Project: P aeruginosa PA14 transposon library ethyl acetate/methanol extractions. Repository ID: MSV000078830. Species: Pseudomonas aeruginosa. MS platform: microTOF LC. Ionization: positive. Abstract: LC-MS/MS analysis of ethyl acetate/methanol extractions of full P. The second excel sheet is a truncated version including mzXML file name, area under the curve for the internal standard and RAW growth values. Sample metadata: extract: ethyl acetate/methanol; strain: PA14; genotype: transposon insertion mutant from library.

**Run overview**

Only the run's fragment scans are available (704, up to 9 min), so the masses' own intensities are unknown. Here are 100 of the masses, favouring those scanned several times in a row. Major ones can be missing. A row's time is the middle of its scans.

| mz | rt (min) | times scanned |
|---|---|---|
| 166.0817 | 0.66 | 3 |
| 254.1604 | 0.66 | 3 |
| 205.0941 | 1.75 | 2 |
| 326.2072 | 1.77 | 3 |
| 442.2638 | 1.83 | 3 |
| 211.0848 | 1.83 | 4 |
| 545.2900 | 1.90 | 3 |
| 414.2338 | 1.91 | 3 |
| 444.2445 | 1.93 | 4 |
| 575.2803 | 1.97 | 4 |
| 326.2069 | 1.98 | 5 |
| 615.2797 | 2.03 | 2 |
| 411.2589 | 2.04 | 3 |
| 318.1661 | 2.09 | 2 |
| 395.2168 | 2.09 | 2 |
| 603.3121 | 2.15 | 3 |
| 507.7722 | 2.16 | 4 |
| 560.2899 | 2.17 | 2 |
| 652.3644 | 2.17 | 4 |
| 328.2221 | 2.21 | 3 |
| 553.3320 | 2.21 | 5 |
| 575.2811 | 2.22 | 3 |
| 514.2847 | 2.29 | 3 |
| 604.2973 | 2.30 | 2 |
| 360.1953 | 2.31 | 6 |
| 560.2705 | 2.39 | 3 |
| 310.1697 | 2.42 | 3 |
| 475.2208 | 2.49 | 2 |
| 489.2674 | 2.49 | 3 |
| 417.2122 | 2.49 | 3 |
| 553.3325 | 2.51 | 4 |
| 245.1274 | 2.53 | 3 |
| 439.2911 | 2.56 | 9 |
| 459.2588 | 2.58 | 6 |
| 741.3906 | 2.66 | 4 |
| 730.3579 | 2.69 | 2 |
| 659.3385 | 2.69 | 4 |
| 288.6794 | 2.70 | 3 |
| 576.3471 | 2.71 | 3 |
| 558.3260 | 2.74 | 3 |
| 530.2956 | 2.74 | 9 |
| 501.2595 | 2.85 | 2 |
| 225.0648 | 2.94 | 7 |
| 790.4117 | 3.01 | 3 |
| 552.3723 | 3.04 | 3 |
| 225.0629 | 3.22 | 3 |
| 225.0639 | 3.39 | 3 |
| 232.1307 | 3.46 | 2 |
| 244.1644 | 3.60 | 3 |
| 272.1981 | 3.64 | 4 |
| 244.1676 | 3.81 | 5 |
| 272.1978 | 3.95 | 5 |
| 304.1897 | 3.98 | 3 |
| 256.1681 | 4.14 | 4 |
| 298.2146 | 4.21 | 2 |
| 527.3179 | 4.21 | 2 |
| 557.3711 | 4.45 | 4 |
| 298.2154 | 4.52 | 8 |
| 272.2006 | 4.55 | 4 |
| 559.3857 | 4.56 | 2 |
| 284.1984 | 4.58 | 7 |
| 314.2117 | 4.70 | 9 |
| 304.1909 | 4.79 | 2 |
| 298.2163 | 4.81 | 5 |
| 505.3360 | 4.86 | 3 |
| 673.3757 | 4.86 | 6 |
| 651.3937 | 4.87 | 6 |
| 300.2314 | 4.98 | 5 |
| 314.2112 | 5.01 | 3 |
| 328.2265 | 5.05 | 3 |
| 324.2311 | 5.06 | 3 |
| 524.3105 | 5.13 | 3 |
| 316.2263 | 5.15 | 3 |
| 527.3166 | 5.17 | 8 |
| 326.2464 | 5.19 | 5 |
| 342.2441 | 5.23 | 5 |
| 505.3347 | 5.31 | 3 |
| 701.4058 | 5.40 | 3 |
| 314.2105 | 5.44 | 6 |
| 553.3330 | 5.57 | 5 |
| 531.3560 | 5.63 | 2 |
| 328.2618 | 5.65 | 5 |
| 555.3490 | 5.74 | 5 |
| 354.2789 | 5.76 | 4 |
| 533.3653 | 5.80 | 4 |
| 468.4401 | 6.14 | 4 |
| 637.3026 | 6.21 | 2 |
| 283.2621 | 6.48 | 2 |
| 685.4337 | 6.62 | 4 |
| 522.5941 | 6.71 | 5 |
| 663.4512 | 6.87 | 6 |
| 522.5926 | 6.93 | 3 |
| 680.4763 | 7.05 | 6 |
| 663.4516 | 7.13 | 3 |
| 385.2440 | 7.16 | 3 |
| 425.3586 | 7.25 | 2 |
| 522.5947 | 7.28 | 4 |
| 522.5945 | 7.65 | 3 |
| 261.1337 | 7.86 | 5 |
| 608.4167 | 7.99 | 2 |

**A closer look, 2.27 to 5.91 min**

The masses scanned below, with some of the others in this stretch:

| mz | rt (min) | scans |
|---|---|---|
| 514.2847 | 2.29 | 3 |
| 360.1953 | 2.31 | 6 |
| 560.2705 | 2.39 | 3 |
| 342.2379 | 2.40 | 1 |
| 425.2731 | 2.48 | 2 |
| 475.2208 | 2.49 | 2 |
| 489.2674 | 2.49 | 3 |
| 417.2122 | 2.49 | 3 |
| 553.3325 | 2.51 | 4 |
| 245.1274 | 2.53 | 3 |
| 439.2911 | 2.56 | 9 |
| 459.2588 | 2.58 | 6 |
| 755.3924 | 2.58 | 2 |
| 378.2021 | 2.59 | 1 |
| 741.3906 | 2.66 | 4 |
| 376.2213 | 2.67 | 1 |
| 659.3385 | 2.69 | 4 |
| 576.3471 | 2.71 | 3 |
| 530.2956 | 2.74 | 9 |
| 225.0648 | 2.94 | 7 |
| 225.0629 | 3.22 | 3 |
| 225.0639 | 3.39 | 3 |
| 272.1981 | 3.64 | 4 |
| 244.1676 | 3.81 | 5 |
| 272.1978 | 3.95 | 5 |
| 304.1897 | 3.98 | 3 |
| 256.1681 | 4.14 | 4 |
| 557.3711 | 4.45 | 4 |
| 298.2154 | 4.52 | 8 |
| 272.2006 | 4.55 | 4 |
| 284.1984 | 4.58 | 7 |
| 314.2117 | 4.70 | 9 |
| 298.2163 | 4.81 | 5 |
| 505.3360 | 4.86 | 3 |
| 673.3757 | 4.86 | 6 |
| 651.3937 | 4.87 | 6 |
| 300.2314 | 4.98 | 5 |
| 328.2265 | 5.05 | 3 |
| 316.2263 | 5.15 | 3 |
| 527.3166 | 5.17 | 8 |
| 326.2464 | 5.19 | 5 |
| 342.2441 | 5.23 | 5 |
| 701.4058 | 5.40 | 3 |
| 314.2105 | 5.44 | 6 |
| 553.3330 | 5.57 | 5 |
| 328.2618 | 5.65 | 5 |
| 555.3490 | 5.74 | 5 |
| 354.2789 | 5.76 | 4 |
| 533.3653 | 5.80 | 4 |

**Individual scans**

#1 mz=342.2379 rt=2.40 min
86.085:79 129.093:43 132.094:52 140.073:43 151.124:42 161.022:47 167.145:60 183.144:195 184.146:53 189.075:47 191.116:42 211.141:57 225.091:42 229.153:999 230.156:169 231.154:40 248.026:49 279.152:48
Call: Ion formula probably C17H32N3O4+. (p = 0.59).
Peak formulas, by exact mass:
  m/z 129.093 C7H13O2+
  m/z 151.124 C9H15N2+
  m/z 229.153 C11H21N2O3+
Chance of each structure for C17H31N3O4 [M+H]+:
  diprotin A, CCC(C)C(N)C(=O)N1CCCC1C(=O)NC(C(=O)O)C(C)CC: 0.42
  CCC(C)C(N)C(=O)N1CCC(C(=O)NC(C(=O)O)C(C)C)CC1: 0.03
  none of these: 0.55

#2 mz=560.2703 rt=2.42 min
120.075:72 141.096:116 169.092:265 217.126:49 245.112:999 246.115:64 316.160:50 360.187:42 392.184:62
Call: [M+H]+ of C27H37N5O8; a weak lead is CC(N)C(=O)N1CCCC1C(=O)NC(Cc1ccccc1)C(=O)N1CCCC1C(=O)NC(CCC(=O)O)C(=O)O or something close to it. This scan alone may not settle the call. (p = 0.62).
Peak formulas, by exact mass:
  m/z 245.112 C10H17N2O5+
  m/z 316.160 C12H22N5O5+
  m/z 360.187 C14H26N5O6+

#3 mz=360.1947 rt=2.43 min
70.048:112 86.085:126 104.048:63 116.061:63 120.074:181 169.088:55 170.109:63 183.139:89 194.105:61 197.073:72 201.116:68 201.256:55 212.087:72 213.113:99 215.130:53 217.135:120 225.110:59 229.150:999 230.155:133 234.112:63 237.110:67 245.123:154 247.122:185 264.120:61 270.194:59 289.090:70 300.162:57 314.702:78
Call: Ion formula probably C16H30N3O4S+. This scan alone may not settle the call. (p = 0.69).
Peak formulas, by exact mass:
  m/z 104.048 C7H6N+
  m/z 183.139 C11H19O2+
  m/z 213.113 C11H17O4+
  m/z 225.110 C12H17O4+
  m/z 234.112 C13H16NO3+
  m/z 237.110 C13H17O4+
  m/z 300.162 C15H26NO3S+ loss of CH4N2O
Chance of each structure for C16H29N3O4S [M+H]+:
  Met-Pro-Ile, CCC(C)C(NC(=O)C1CCCN1C(=O)C(N)CCSC)C(=O)O: 0.25
  Met-Pro-Leu, CSCCC(N)C(=O)N1CCCC1C(=O)NC(CC(C)C)C(=O)O: 0.05
  none of these: 0.70

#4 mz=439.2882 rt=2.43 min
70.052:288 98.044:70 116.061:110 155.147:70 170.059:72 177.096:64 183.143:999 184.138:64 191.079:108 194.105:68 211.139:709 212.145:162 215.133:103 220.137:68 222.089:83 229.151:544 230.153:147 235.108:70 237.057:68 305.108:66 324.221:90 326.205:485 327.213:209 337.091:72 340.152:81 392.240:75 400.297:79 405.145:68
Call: Ion formula probably C22H39N4O5+. This scan alone may not settle the call.

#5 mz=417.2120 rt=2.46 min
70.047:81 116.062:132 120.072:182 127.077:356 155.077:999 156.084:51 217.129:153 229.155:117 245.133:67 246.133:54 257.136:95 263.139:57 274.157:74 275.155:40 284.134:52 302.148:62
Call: Likely formula C21H28N4O5 ([M+H]+, ion C21H29N4O5+). This scan alone may not settle the call. (p = 0.76).
Peak formulas, by exact mass:
  m/z 127.077 C7H11O2+
  m/z 217.129 C8H17N4O3+
  m/z 229.155 C11H21N2O3+
  m/z 245.133 C19H17+
  m/z 246.133 C11H20NO5+
  m/z 257.136 C13H21O5+
  m/z 263.139 C14H19N2O3+
  m/z 275.155 C19H19N2+
  m/z 302.148 C16H20N3O3+
Chance of each structure for C21H28N4O5 [M+H]+:
  NC(Cc1ccccc1)C(=O)N1CCCC1C(=O)NCC(=O)N1CCCC1C(=O)O: 0.08
  O=C(CNC(=O)C1CCCN1)NC(Cc1ccccc1)C(=O)N1CCCC1C(=O)O (in silico): 0.04
  NCC(=O)N1CCCC1C(=O)NC(Cc1ccccc1)C(=O)N1CCCC1C(=O)O (in silico): 0.03
  none of these: 0.85

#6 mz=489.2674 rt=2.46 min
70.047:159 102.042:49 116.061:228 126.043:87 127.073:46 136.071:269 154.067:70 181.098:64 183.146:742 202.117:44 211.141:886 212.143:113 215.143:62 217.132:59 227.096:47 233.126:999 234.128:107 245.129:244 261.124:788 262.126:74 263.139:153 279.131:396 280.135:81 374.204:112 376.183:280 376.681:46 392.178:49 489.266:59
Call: [M+H]+ of C25H36N4O6; a weak lead is CC(C)CC(N)C(=O)N1CCCC1C(=O)NC(Cc1ccc(O)cc1)C(=O)N1CCCC1C(=O)O or something close to it. (p = 0.52). Class: Polypeptides.
Peak formulas, by exact mass:
  m/z 136.071 C3H10N3O3+
  m/z 181.098 C9H13N2O2+
  m/z 202.117 C8H16N3O3+
  m/z 211.141 C6H19N4O4+
  m/z 215.143 C15H19O+
  m/z 217.132 C13H17N2O+
  m/z 245.129 C14H17N2O2+
  m/z 261.124 C14H17N2O3+
  m/z 263.139 C14H19N2O3+
  m/z 374.204 C20H28N3O4+
  m/z 376.183 C19H26N3O5+
  m/z 392.178 C19H26N3O6+ loss of C6H11N
  m/z 489.266 precursor
Chance of each structure for C25H36N4O6 [M+H]+:
  CC(C)CC(N)C(=O)N1CCCC1C(=O)NC(Cc1ccc(O)cc1)C(=O)N1CCCC1C(=O)O: 0.34
  CCC(C)C(N)C(=O)N1CCCC1C(=O)NC(Cc1ccc(O)cc1)C(=O)N1CCCC1C(=O)O (in silico): 0.06
  none of these: 0.60

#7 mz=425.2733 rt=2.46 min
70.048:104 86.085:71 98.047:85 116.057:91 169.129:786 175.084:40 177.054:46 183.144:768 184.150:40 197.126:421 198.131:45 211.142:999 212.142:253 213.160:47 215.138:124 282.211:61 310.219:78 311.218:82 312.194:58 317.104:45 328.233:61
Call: Likely formula C21H36N4O5 ([M+H]+, ion C21H37N4O5+). This scan alone may not settle the call. (p = 0.74).
Peak formulas, by exact mass:
  m/z 175.084 C5H11N4O3+
  m/z 177.054 C10H9O3+
  m/z 213.160 C11H21N2O2+
  m/z 215.138 C10H19N2O3+
Chance of each structure for C21H36N4O5 [M+H]+:
  CC(C)CC(N)C(=O)N1CCCC1C(=O)NC(C(=O)N1CCCC1C(=O)O)C(C)C (in silico): 0.10
  CCC(C)C(N)C(=O)N1CCCC1C(=O)NC(C(=O)N1CCCC1C(=O)O)C(C)C (in silico): 0.03
  none of these: 0.87

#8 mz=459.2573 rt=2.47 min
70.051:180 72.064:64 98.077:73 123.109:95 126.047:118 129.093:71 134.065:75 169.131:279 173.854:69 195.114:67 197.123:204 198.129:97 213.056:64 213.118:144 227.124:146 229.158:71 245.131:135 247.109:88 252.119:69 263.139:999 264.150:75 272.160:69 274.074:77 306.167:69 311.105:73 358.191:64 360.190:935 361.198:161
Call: Ion formula probably C24H35N4O5+. This scan alone may not settle the call. (p = 0.75).
Peak formulas, by exact mass:
  m/z 195.114 C10H15N2O2+
  m/z 197.123 C5H17N4O4+
  m/z 213.056 C13H9O3+
  m/z 213.118 C5H17N4O5+
  m/z 229.158 C16H21O+
  m/z 245.131 C19H17+
  m/z 263.139 C14H19N2O3+
  m/z 264.150 C17H18N3+
  m/z 272.160 C12H22N3O4+
  m/z 306.167 C17H24NO4+
  m/z 358.191 C23H24N3O+
  m/z 360.190 C19H26N3O4+ loss of C5H9NO
  m/z 361.198 C21H29O5+ loss of C3H6N4
Chance of each structure for C24H34N4O5 [M+H]+:
  CC(C)C(N)C(=O)N1CCCC1C(=O)N1CCCC1C(=O)NC(Cc1ccccc1)C(=O)O (in silico): 0.07
  CC(C)C(NC(=O)C1CCCN1)C(=O)N1CCCC1C(=O)NC(Cc1ccccc1)C(=O)O (in silico): 0.03
  none of these: 0.90

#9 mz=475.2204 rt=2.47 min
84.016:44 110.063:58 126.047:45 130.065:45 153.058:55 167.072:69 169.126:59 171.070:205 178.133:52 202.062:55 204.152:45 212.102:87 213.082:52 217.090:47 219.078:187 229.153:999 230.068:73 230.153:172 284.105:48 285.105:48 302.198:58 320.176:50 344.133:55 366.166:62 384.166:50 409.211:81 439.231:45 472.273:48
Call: Likely formula C20H34N4O7S ([M+H]+, ion C20H35N4O7S+). This scan alone may not settle the call. (p = 0.88).
Peak formulas, by exact mass:
  m/z 130.065 C9H8N+
  m/z 153.058 C5H13O3S+
  m/z 171.070 C6H11N4S+
  m/z 178.133 C10H16N3+
  m/z 212.102 C9H14N3O3+
  m/z 217.090 C10H17O3S+
  m/z 229.153 C11H21N2O3+
  m/z 284.105 C12H18N3O3S+
  m/z 285.105 C12H17N2O6+
  m/z 302.198 C15H28NO5+
  m/z 344.133 C19H22NO3S+

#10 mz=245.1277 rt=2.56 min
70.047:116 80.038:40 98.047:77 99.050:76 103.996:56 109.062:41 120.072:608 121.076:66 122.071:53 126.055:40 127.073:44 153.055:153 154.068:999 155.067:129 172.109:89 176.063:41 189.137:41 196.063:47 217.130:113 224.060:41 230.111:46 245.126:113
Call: The ion is C14H17N2O2+. This scan alone may not settle the call. Much of the strong signal is not assigned to this ion.

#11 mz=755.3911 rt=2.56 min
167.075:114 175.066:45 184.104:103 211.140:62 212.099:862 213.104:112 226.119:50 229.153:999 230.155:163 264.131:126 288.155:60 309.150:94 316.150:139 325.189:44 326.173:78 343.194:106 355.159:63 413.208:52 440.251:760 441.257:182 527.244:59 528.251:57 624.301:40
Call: Likely formula C33H54N8O12 ([M+H]+, ion C33H55N8O12+). (p = 0.87).
Peak formulas, by exact mass:
  m/z 226.119 C10H16N3O3+
  m/z 264.131 C8H18N5O5+

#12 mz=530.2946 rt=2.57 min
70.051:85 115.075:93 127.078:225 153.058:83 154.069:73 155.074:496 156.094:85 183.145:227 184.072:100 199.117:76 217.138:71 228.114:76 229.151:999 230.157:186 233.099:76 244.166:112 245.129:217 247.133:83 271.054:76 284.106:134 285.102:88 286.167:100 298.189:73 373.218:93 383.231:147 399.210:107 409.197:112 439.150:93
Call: Ion formula probably C27H40N5O6+. This scan alone may not settle the call. Much of the strong signal is not assigned to this ion.

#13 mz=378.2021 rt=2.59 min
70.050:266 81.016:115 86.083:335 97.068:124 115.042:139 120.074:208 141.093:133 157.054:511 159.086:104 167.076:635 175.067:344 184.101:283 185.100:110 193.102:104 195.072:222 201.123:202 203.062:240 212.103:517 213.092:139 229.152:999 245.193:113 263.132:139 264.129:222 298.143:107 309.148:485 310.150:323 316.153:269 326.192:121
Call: Ion formula probably C19H28N3O5+. This scan alone may not settle the call.

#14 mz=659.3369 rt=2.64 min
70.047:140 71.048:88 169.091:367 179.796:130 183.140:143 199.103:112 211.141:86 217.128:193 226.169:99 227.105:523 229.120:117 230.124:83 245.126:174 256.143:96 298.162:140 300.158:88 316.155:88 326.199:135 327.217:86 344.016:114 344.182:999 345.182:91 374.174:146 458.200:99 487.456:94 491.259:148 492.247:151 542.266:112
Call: Likely formula C32H46N6O9 ([M+H]+, ion C32H47N6O9+). This scan alone may not settle the call. (p = 0.81).
Peak formulas, by exact mass:
  m/z 183.140 C11H19O2+
  m/z 199.103 C4H15N4O5+
  m/z 211.141 C6H19N4O4+
  m/z 217.128 C8H17N4O3+
  m/z 230.124 C8H16N5O3+
  m/z 458.200 C22H28N5O6+
  m/z 542.266 C27H36N5O7+
Chance of each structure for C32H46N6O9 [M+H]+:
  CC(N)C(=O)N1CCCC1C(=O)NC(Cc1ccccc1)C(=O)N1CCCC1C(=O)NC(CCC(=O)O)C(=O)NC(C(=O)O)C(C)C (in silico): 0.16
  none of these: 0.84

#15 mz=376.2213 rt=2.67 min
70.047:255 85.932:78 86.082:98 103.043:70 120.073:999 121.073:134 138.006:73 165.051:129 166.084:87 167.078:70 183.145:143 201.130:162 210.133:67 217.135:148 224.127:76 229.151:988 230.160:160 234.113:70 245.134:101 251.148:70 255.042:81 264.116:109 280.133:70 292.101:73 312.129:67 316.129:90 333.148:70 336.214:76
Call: Ion formula probably C20H30N3O4+. This scan alone may not settle the call. Much of the strong signal is not assigned to this ion.

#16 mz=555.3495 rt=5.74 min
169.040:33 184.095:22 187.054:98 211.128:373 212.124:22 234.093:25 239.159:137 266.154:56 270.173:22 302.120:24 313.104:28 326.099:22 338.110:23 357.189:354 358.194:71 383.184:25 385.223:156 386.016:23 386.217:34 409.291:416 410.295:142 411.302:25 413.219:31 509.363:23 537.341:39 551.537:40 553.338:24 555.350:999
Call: [M+Na]+ of C28H52O9; a weak lead is CCCCCCCCCC(CC(=O)O)OC(=O)CC(CCCCCCC)OC1OC(C)C(O)C(O)C1O or something close to it. (p = 0.52). Class: Fatty Acyls.
Peak formulas, by exact mass:
  m/z 211.128 C10H20NaO3+
  m/z 239.159 C12H24NaO3+
  m/z 409.291 C22H42NaO5+
  m/z 413.219 C19H34NaO8+
  m/z 537.341 C28H50NaO8+ loss of H2O
  m/z 555.350 precursor
Chance of each structure for C28H52O9 [M+Na]+:
  CCCCCCCCCC(CC(=O)O)OC(=O)CC(CCCCCCC)OC1OC(C)C(O)C(O)C1O: 0.40
  CCCCCCCCCC(CC(=O)OC(CCCCCCC)CC(=O)O)OC1OC(C)C(O)C(O)C1O: 0.15
  none of these: 0.45

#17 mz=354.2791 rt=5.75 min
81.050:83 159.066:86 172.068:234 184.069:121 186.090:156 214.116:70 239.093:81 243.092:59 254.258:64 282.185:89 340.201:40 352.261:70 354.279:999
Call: Ion formula probably C24H36NO+. This scan alone may not settle the call.

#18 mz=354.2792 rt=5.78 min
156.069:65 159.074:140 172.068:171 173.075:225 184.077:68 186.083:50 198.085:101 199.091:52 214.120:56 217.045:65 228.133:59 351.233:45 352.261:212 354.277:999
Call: Ion formula probably C24H36NO+. This scan alone may not settle the call.

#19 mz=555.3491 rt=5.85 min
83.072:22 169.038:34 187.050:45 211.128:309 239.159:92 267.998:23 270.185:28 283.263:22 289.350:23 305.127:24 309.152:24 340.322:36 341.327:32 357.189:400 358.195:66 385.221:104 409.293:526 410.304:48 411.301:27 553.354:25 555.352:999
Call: [M+Na]+ of C28H52O9; a weak lead is CCCCCCCCCC(CC(=O)O)OC(=O)CC(CCCCCCC)OC1OC(C)C(O)C(O)C1O or something close to it. (p = 0.51). Class: Fatty Acyls.
Peak formulas, by exact mass:
  m/z 211.128 C10H20NaO3+
  m/z 239.159 C12H24NaO3+
  m/z 283.263 C18H35O2+
  m/z 309.152 C13H25O8+
  m/z 409.293 C22H42NaO5+
  m/z 555.352 precursor
Chance of each structure for C28H52O9 [M+Na]+:
  CCCCCCCCCC(CC(=O)O)OC(=O)CC(CCCCCCC)OC1OC(C)C(O)C(O)C1O: 0.40
  CCCCCCCCCC(CC(=O)OC(CCCCCCC)CC(=O)O)OC1OC(C)C(O)C(O)C1O: 0.15
  none of these: 0.45

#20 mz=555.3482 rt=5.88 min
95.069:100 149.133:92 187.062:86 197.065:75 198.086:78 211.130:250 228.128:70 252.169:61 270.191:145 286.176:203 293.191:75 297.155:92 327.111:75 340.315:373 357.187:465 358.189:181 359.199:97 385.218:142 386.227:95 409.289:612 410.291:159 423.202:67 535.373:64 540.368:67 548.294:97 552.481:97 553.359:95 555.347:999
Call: Likely formula C28H52O9 ([M+Na]+, ion C28H52NaO9+). This scan alone may not settle the call. (p = 0.80).
Peak formulas, by exact mass:
  m/z 149.133 C11H17+
  m/z 187.062 C8H11O5+
  m/z 197.065 C6H13O7+
  m/z 211.130 C10H20NaO3+
  m/z 293.191 C21H25O+
  m/z 297.155 C12H25O8+
  m/z 409.289 C22H42NaO5+
  m/z 555.347 precursor
Chance of each structure for C28H52O9 [M+Na]+:
  CCCCCCCCCC(CC(=O)O)OC(=O)CC(CCCCCCC)OC1OC(C)C(O)C(O)C1O: 0.30
  CCCCCCCCCC(CC(=O)OC(CCCCCCC)CC(=O)O)OC1OC(C)C(O)C(O)C1O: 0.10
  none of these: 0.60

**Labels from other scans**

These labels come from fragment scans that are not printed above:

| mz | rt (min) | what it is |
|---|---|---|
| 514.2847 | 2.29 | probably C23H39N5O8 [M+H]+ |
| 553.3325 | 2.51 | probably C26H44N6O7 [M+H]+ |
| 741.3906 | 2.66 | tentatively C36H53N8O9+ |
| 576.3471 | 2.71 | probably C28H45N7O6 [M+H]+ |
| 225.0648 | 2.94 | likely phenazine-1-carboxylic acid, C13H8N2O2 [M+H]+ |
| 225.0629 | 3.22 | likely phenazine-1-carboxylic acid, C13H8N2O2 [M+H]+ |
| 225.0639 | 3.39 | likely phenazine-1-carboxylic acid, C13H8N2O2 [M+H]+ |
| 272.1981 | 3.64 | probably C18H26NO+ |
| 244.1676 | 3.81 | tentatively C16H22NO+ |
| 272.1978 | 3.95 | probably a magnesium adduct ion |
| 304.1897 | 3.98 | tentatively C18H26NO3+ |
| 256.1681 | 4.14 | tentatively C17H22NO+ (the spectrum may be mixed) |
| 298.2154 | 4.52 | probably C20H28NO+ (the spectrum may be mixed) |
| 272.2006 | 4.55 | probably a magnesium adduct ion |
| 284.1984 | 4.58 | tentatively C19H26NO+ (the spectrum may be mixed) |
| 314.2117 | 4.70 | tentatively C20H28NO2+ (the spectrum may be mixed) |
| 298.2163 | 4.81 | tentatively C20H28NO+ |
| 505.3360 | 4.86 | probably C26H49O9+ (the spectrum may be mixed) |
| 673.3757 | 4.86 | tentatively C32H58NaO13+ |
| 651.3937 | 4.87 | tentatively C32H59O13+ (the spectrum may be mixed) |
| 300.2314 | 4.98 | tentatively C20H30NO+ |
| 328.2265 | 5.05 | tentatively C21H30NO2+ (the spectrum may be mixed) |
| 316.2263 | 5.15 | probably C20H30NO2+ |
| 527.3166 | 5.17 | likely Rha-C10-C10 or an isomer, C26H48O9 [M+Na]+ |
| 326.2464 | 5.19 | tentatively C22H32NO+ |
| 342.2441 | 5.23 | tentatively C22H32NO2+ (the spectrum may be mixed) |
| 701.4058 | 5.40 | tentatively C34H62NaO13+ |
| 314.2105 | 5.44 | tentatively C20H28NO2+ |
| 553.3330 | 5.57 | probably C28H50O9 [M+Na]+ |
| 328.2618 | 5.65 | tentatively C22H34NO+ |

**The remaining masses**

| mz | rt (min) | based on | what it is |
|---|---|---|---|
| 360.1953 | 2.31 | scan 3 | tentatively C16H30N3O4S+ |
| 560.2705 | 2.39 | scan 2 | tentatively CC(N)C(=O)N1CCCC1C(=O)NC(Cc1ccccc1)C(=O)N1CCCC1C(=O)NC(CCC(=O)O)C(=O)O or an isomer, C27H37N5O8 [M+H]+ |
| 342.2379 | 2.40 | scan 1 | tentatively C17H32N3O4+ |
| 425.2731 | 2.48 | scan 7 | probably C21H36N4O5 [M+H]+ |
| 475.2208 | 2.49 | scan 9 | probably C20H34N4O7S [M+H]+ |
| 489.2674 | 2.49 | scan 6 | tentatively CC(C)CC(N)C(=O)N1CCCC1C(=O)NC(Cc1ccc(O)cc1)C(=O)N1CCCC1C(=O)O or an isomer, C25H36N4O6 [M+H]+ |
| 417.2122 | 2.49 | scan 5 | probably C21H28N4O5 [M+H]+ |
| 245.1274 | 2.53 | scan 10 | probably C14H17N2O2+ (the spectrum may be mixed) |
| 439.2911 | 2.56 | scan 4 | tentatively C22H39N4O5+ |
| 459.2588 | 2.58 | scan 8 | tentatively C24H35N4O5+ |
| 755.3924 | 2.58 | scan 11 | probably C33H54N8O12 [M+H]+ |
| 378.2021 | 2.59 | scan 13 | tentatively C19H28N3O5+ |
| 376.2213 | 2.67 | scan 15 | tentatively C20H30N3O4+ (the spectrum may be mixed) |
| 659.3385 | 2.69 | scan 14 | probably C32H46N6O9 [M+H]+ |
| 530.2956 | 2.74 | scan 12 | tentatively C27H40N5O6+ (the spectrum may be mixed) |
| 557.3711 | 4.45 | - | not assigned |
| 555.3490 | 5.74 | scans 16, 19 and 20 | tentatively CCCCCCCCCC(CC(=O)O)OC(=O)CC(CCCCCCC)OC1OC(C)C(O)C(O)C1O or an isomer, C28H52O9 [M+Na]+ |
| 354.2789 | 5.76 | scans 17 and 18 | tentatively C24H36NO+ |
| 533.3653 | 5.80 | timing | probably [M+H]+ of the molecule that gives 555.3490 (C28H52O9) |

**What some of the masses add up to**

- At 5.74 min, 2 masses probably come from one molecule, tentatively CCCCCCCCCC(CC(=O)O)OC(=O)CC(CCCCCCC)OC1OC(C)C(O)C(O)C1O or an isomer (C28H52O9): 555.3490 [M+Na]+ and 533.3653 [M+H]+.